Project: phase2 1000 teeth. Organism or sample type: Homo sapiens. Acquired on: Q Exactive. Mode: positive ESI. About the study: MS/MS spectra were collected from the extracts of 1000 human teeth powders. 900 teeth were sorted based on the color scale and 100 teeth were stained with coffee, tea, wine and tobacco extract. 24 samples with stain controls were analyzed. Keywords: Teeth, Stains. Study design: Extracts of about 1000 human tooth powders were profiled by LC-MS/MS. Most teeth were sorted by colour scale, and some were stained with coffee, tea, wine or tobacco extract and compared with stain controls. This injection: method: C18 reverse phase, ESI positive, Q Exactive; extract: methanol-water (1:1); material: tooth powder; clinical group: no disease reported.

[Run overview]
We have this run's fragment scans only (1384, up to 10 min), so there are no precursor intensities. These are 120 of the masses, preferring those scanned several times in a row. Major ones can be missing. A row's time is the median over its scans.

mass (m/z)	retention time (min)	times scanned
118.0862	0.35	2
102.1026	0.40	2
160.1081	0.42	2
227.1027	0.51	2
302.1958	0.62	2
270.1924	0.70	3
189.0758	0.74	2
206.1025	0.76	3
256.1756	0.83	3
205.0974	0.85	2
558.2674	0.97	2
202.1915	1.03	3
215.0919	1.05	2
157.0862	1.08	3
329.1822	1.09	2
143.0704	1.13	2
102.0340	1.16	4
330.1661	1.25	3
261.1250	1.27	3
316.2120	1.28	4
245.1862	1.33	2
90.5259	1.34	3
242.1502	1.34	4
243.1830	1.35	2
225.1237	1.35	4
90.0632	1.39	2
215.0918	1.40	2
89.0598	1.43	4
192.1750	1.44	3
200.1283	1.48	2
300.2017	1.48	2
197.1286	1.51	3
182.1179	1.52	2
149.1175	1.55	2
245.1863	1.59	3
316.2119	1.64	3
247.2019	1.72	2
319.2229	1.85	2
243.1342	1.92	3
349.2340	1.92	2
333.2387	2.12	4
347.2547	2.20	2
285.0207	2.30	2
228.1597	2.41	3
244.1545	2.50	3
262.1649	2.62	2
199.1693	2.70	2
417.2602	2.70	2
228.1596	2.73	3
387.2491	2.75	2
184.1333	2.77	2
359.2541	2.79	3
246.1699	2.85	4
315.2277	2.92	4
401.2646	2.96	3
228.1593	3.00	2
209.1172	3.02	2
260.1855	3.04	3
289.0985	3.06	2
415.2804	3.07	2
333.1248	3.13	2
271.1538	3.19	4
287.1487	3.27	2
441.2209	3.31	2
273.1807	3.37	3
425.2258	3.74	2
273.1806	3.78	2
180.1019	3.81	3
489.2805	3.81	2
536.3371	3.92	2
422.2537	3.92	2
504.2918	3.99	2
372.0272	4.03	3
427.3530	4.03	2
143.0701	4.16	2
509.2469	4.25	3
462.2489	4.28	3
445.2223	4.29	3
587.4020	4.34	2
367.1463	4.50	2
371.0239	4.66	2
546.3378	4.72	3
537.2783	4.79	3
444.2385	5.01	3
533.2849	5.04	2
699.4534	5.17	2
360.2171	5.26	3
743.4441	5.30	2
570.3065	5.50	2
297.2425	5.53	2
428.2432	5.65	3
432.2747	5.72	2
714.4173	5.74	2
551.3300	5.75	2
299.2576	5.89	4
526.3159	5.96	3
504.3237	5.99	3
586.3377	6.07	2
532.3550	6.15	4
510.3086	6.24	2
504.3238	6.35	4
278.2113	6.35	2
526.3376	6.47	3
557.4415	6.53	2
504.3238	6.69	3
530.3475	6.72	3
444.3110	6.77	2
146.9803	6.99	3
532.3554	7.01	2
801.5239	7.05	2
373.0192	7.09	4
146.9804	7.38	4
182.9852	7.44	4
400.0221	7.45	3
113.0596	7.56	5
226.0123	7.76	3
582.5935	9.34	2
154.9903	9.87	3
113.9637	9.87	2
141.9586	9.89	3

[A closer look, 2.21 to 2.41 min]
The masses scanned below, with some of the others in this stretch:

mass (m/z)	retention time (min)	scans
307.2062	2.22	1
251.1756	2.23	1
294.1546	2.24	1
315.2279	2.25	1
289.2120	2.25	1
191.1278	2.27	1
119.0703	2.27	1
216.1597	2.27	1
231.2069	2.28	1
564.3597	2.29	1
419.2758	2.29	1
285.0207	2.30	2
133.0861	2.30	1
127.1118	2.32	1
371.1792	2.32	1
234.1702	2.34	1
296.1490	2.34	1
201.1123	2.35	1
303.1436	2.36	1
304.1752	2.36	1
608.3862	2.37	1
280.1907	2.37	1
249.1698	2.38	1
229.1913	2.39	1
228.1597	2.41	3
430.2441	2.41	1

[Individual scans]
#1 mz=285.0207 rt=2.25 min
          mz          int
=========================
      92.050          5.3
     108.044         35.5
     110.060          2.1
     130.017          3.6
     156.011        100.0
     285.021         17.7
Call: Neutral formula C10H9ClN4O2S ([M+H]+); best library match Sulfachloropyridazine, SMILES Nc1ccc(S(=O)(=O)Nc2ccc(Cl)nn2)cc1.

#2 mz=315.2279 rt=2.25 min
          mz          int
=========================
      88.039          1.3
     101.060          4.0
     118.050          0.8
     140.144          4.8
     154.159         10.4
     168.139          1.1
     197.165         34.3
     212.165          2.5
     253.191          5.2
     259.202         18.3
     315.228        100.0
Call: Fragments: 259.202 C13H27N2O3+, 253.191 C14H25N2O2+, 197.165 C11H21N2O+, 154.159 C10H20N+, 140.144 C9H18N+, 101.060 C5H9O2+. Composition C16H31N2O4+; not identified further. Confidence 0.99.

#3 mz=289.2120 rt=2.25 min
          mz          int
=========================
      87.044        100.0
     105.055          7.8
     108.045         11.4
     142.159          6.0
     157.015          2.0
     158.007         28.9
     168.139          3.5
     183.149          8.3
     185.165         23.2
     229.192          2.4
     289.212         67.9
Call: Peaks explained: 185.165 C10H21N2O+, 183.149 C10H19N2O+, 108.045 C6H6NO+, 87.044 C4H7O2+. Ion C14H29N2O4+, likely [M+H]+ of C14H28N2O4; structure open. Confidence 0.84. Class: Carboxylic acids and derivatives.
Candidates for C14H28N2O4 [M+H]+, with the chance of each:
CC(=O)OCCOC(=O)NCCCCCCCCCN (in silico): 16%
not listed: 84%

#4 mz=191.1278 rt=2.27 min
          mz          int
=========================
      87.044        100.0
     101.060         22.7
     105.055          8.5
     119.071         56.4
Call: Peaks explained: 119.071 C5H11O3+, 105.055 C4H9O3+, 101.060 C5H9O2+, 87.044 C4H7O2+. Ion C9H19O4+, likely [M+H]+ of C9H18O4; structure open. Confidence 0.91.
Candidates for C9H18O4 [M+H]+, with the chance of each:
1-ethoxyethyl 4-methoxybutanoate, CCOC(C)OC(=O)CCCOC: 28%
4-[(2-methyl-1,3-dioxolan-2-yl)methoxy]butan-1-ol, CC1(COCCCCO)OCCO1: 5%
[(3R)-3-hydroxybutyl] (3R)-3-methoxybutanoate, COC(C)CC(=O)OCCC(C)O: 3%
not listed: 64%

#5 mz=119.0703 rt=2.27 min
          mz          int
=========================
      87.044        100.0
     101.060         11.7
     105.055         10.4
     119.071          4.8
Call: Ion C5H11O3+, likely [M+H]+ of C5H10O3; structure open. Confidence 0.97.
Candidates for C5H10O3 [M+H]+, with the chance of each:
COC(=O)CC(C)O: 25%
2-Methoxyethyl acetate, COCCOC(C)=O: 6%
2-methoxyoxolan-3-ol, COC1OCCC1O: 4%
not listed: 65%

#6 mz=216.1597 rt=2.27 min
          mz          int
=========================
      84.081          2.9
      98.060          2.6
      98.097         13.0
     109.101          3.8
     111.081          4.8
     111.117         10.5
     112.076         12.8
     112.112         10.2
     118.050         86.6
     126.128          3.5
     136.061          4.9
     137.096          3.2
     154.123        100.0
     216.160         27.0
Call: Composition C11H22NO3+; not identified further. Confidence 0.99.

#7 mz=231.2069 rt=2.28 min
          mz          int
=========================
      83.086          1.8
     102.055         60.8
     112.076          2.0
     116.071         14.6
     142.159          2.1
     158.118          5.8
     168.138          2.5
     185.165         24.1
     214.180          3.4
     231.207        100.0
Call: Composition C12H27N2O2+; not identified further. Confidence 0.91.

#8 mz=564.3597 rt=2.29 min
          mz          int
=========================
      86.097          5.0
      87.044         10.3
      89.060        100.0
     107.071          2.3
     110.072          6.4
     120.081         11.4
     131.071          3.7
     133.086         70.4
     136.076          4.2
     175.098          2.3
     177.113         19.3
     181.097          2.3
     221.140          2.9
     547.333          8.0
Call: Assigned ions: 547.333 C24H51O13+, 177.113 C8H17O4+, 133.086 C6H13O3+, 131.071 C6H11O3+, 89.060 C4H9O2+, 87.044 C4H7O2+. C24H50O13, [M+NH4]+: dodecaethylene glycol or an isomer (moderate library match). OCCOCCOCCOCCOCCOCCOCCOCCOCCOCCOCCOCCO

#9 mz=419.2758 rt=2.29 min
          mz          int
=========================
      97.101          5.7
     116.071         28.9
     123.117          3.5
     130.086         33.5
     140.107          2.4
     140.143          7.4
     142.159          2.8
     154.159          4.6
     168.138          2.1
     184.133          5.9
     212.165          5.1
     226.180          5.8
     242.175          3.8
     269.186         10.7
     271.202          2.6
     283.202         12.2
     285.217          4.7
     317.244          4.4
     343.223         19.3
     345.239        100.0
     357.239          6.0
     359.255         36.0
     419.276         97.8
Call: Assigned product ions: 359.255 C18H35N2O5+, 345.239 C17H33N2O5+, 343.223 C17H31N2O5+, 283.202 C15H27N2O3+, 130.086 C6H12NO2+, 116.071 C5H10NO2+. Best ion formula, uncertain: C20H39N2O7+. Confidence 0.51.

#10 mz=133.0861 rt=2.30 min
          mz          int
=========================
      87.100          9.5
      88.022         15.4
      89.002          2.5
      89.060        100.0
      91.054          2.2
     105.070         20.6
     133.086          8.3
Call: Composition C6H13O3+; not identified further. Confidence 0.99.

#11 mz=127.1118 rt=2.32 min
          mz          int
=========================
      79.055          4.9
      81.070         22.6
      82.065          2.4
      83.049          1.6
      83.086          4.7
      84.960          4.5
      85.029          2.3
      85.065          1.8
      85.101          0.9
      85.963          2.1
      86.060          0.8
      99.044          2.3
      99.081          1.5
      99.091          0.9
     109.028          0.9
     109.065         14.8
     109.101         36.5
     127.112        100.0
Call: Ion C8H15O+, likely [M+H]+ of C8H14O; structure open. Confidence 0.95.
Candidates for C8H14O [M+H]+, with the chance of each:
sulcatone, CC(=O)CCC=C(C)C: 35%
oct-4-en-2-one, CCCC=CCC(C)=O: 15%
5-Methyl-5-hepten-2-one, CC=C(C)CCC(C)=O: 6%
5-Octenal, CCC=CCCCC=O: 4%
not listed: 40%

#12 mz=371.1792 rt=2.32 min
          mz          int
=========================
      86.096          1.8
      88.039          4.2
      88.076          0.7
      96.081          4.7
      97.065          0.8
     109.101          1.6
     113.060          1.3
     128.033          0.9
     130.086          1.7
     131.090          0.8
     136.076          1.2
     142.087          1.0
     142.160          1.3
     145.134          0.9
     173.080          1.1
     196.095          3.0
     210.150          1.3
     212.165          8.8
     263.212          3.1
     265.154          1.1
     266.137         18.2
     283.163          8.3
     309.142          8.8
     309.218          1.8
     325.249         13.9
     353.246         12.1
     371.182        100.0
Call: Small ions: 130.086 C6H12NO2+, 109.101 C8H13+, 96.081 C6H10N+, 88.039 C3H6NO2+, 86.096 C5H12N+.

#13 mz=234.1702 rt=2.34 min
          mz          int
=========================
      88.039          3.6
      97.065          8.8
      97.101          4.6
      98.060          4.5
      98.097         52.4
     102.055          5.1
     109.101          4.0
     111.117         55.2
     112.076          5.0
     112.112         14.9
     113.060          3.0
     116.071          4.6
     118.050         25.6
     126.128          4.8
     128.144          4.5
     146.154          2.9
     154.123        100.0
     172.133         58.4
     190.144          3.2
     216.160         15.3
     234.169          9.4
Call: Fragment formulas: 216.160 C11H22NO3+, 172.133 C9H18NO2+, 154.123 C9H16NO+, 118.050 C4H8NO3+, 111.117 C8H15+, 98.097 C6H12N+. Composition C11H24NO4+; not identified further. Confidence 1.00.

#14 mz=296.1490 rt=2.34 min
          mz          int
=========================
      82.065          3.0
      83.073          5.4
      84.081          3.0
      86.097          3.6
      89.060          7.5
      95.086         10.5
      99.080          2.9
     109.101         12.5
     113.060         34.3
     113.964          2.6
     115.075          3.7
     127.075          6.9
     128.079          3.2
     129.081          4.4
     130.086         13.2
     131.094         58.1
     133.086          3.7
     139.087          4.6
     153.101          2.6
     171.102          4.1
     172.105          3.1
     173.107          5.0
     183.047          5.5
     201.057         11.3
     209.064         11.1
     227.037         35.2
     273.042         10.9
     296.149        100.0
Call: Best ion formula, uncertain: C15H22NO5+. A better scan would help confirm this. Confidence 0.69.

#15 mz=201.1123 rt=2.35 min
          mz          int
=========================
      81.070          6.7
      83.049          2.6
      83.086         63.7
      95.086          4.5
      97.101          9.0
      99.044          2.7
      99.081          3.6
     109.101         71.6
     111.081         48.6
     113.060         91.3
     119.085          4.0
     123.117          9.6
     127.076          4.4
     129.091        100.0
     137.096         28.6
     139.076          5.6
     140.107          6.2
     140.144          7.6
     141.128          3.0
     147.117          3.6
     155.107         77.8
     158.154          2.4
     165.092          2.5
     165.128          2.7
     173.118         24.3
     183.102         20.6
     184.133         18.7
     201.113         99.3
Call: Composition C10H17O4+; not identified further. May be an in-source fragment. Confidence 1.00.

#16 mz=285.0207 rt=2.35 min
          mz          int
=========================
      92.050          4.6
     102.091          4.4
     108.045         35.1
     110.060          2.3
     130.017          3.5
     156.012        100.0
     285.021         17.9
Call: Assigned ions: 156.012 C6H6NO2S+, 130.017 C4H5ClN3+, 108.045 C6H6NO+, 92.050 C6H6N+. [M+H]+, C10H9ClN4O2S, Nc1ccc(S(=O)(=O)Nc2ccc(Cl)nn2)cc1, Sulfachloropyridazine [level 2]

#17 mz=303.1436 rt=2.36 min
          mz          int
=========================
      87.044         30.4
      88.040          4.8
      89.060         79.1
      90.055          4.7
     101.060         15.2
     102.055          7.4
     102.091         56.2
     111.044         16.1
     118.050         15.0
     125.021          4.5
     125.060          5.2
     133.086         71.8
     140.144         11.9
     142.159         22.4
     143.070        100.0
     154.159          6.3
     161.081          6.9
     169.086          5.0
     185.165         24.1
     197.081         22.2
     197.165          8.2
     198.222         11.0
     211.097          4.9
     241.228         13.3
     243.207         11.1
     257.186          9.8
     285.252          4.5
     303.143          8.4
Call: Best ion formula, uncertain: C14H23O7+. A better scan would help confirm this. Confidence 0.75.

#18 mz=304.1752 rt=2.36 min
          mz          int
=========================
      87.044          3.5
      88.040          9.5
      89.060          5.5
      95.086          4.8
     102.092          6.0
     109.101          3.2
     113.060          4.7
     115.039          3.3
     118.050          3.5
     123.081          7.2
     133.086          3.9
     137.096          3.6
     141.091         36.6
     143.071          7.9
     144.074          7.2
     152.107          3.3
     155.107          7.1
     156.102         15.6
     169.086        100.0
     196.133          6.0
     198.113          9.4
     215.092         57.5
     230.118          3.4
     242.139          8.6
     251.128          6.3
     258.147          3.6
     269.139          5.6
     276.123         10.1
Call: Peaks explained: 242.139 C12H20NO4+, 215.092 C10H15O5+, 198.113 C10H16NO3+, 169.086 C9H13O3+, 156.102 C8H14NO2+, 141.091 C8H13O2+. Composition C14H26NO6+; not identified further. Confidence 0.98.

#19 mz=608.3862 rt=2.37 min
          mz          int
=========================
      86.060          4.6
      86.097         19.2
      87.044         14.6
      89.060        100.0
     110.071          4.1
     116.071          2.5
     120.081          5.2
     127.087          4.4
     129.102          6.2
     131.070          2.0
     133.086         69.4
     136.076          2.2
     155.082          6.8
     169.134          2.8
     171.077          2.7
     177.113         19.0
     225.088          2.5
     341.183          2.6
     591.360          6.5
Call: C26H54O14, seen as [M+NH4]+; assigned to HO-PEG13-OH, OCCOCCOCCOCCOCCOCCOCCOCCOCCOCCOCCOCCOCCO. Confidence 0.93.
Candidates for C26H54O14 [M+NH4]+, with the chance of each:
HO-PEG13-OH, OCCOCCOCCOCCOCCOCCOCCOCCOCCOCCOCCOCCOCCO: 93%
not listed: 7%

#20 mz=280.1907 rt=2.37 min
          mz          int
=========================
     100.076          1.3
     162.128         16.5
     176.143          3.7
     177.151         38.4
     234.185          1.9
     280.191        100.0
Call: Composition C16H26NO3+; not identified further. Confidence 0.98.

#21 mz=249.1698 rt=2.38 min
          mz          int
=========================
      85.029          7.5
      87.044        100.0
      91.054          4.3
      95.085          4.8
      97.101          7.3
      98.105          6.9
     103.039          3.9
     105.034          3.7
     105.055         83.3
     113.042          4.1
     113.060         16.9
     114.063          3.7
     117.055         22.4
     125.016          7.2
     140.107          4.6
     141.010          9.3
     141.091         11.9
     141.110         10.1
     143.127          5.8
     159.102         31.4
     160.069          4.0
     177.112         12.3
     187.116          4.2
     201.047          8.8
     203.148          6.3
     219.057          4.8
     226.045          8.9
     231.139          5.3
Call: Best ion formula, uncertain: C12H25O5+. Confidence 0.84.

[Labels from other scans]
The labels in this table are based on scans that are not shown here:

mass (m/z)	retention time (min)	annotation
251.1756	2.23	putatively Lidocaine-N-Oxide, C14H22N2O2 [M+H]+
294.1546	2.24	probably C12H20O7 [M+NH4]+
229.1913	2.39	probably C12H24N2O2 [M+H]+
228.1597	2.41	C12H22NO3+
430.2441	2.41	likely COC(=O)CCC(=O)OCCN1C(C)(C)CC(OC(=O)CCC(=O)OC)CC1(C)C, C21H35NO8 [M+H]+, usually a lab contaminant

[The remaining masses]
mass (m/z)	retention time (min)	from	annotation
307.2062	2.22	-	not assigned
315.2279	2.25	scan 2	C16H31N2O4+
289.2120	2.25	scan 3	probably C14H28N2O4 [M+H]+
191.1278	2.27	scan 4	probably C9H18O4 [M+H]+
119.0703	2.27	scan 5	probably C5H10O3 [M+H]+
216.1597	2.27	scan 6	C11H22NO3+
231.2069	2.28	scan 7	C12H27N2O2+
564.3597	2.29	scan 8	tentatively dodecaethylene glycol or an isomer, C24H50O13 [M+NH4]+, usually a lab contaminant
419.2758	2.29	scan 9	tentatively C20H39N2O7+
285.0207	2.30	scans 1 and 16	putatively Sulfachloropyridazine, C10H9ClN4O2S [M+H]+, often an added standard
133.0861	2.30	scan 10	C6H13O3+
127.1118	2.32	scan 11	probably C8H14O [M+H]+
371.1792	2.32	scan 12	not assigned
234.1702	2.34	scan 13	C11H24NO4+
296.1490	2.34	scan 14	tentatively C15H22NO5+
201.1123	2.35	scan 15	C10H17O4+
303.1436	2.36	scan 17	tentatively C14H23O7+
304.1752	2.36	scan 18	C14H26NO6+
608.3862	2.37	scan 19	HO-PEG13-OH, C26H54O14 [M+NH4]+, usually a lab contaminant
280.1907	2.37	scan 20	C16H26NO3+
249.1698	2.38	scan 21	tentatively C12H25O5+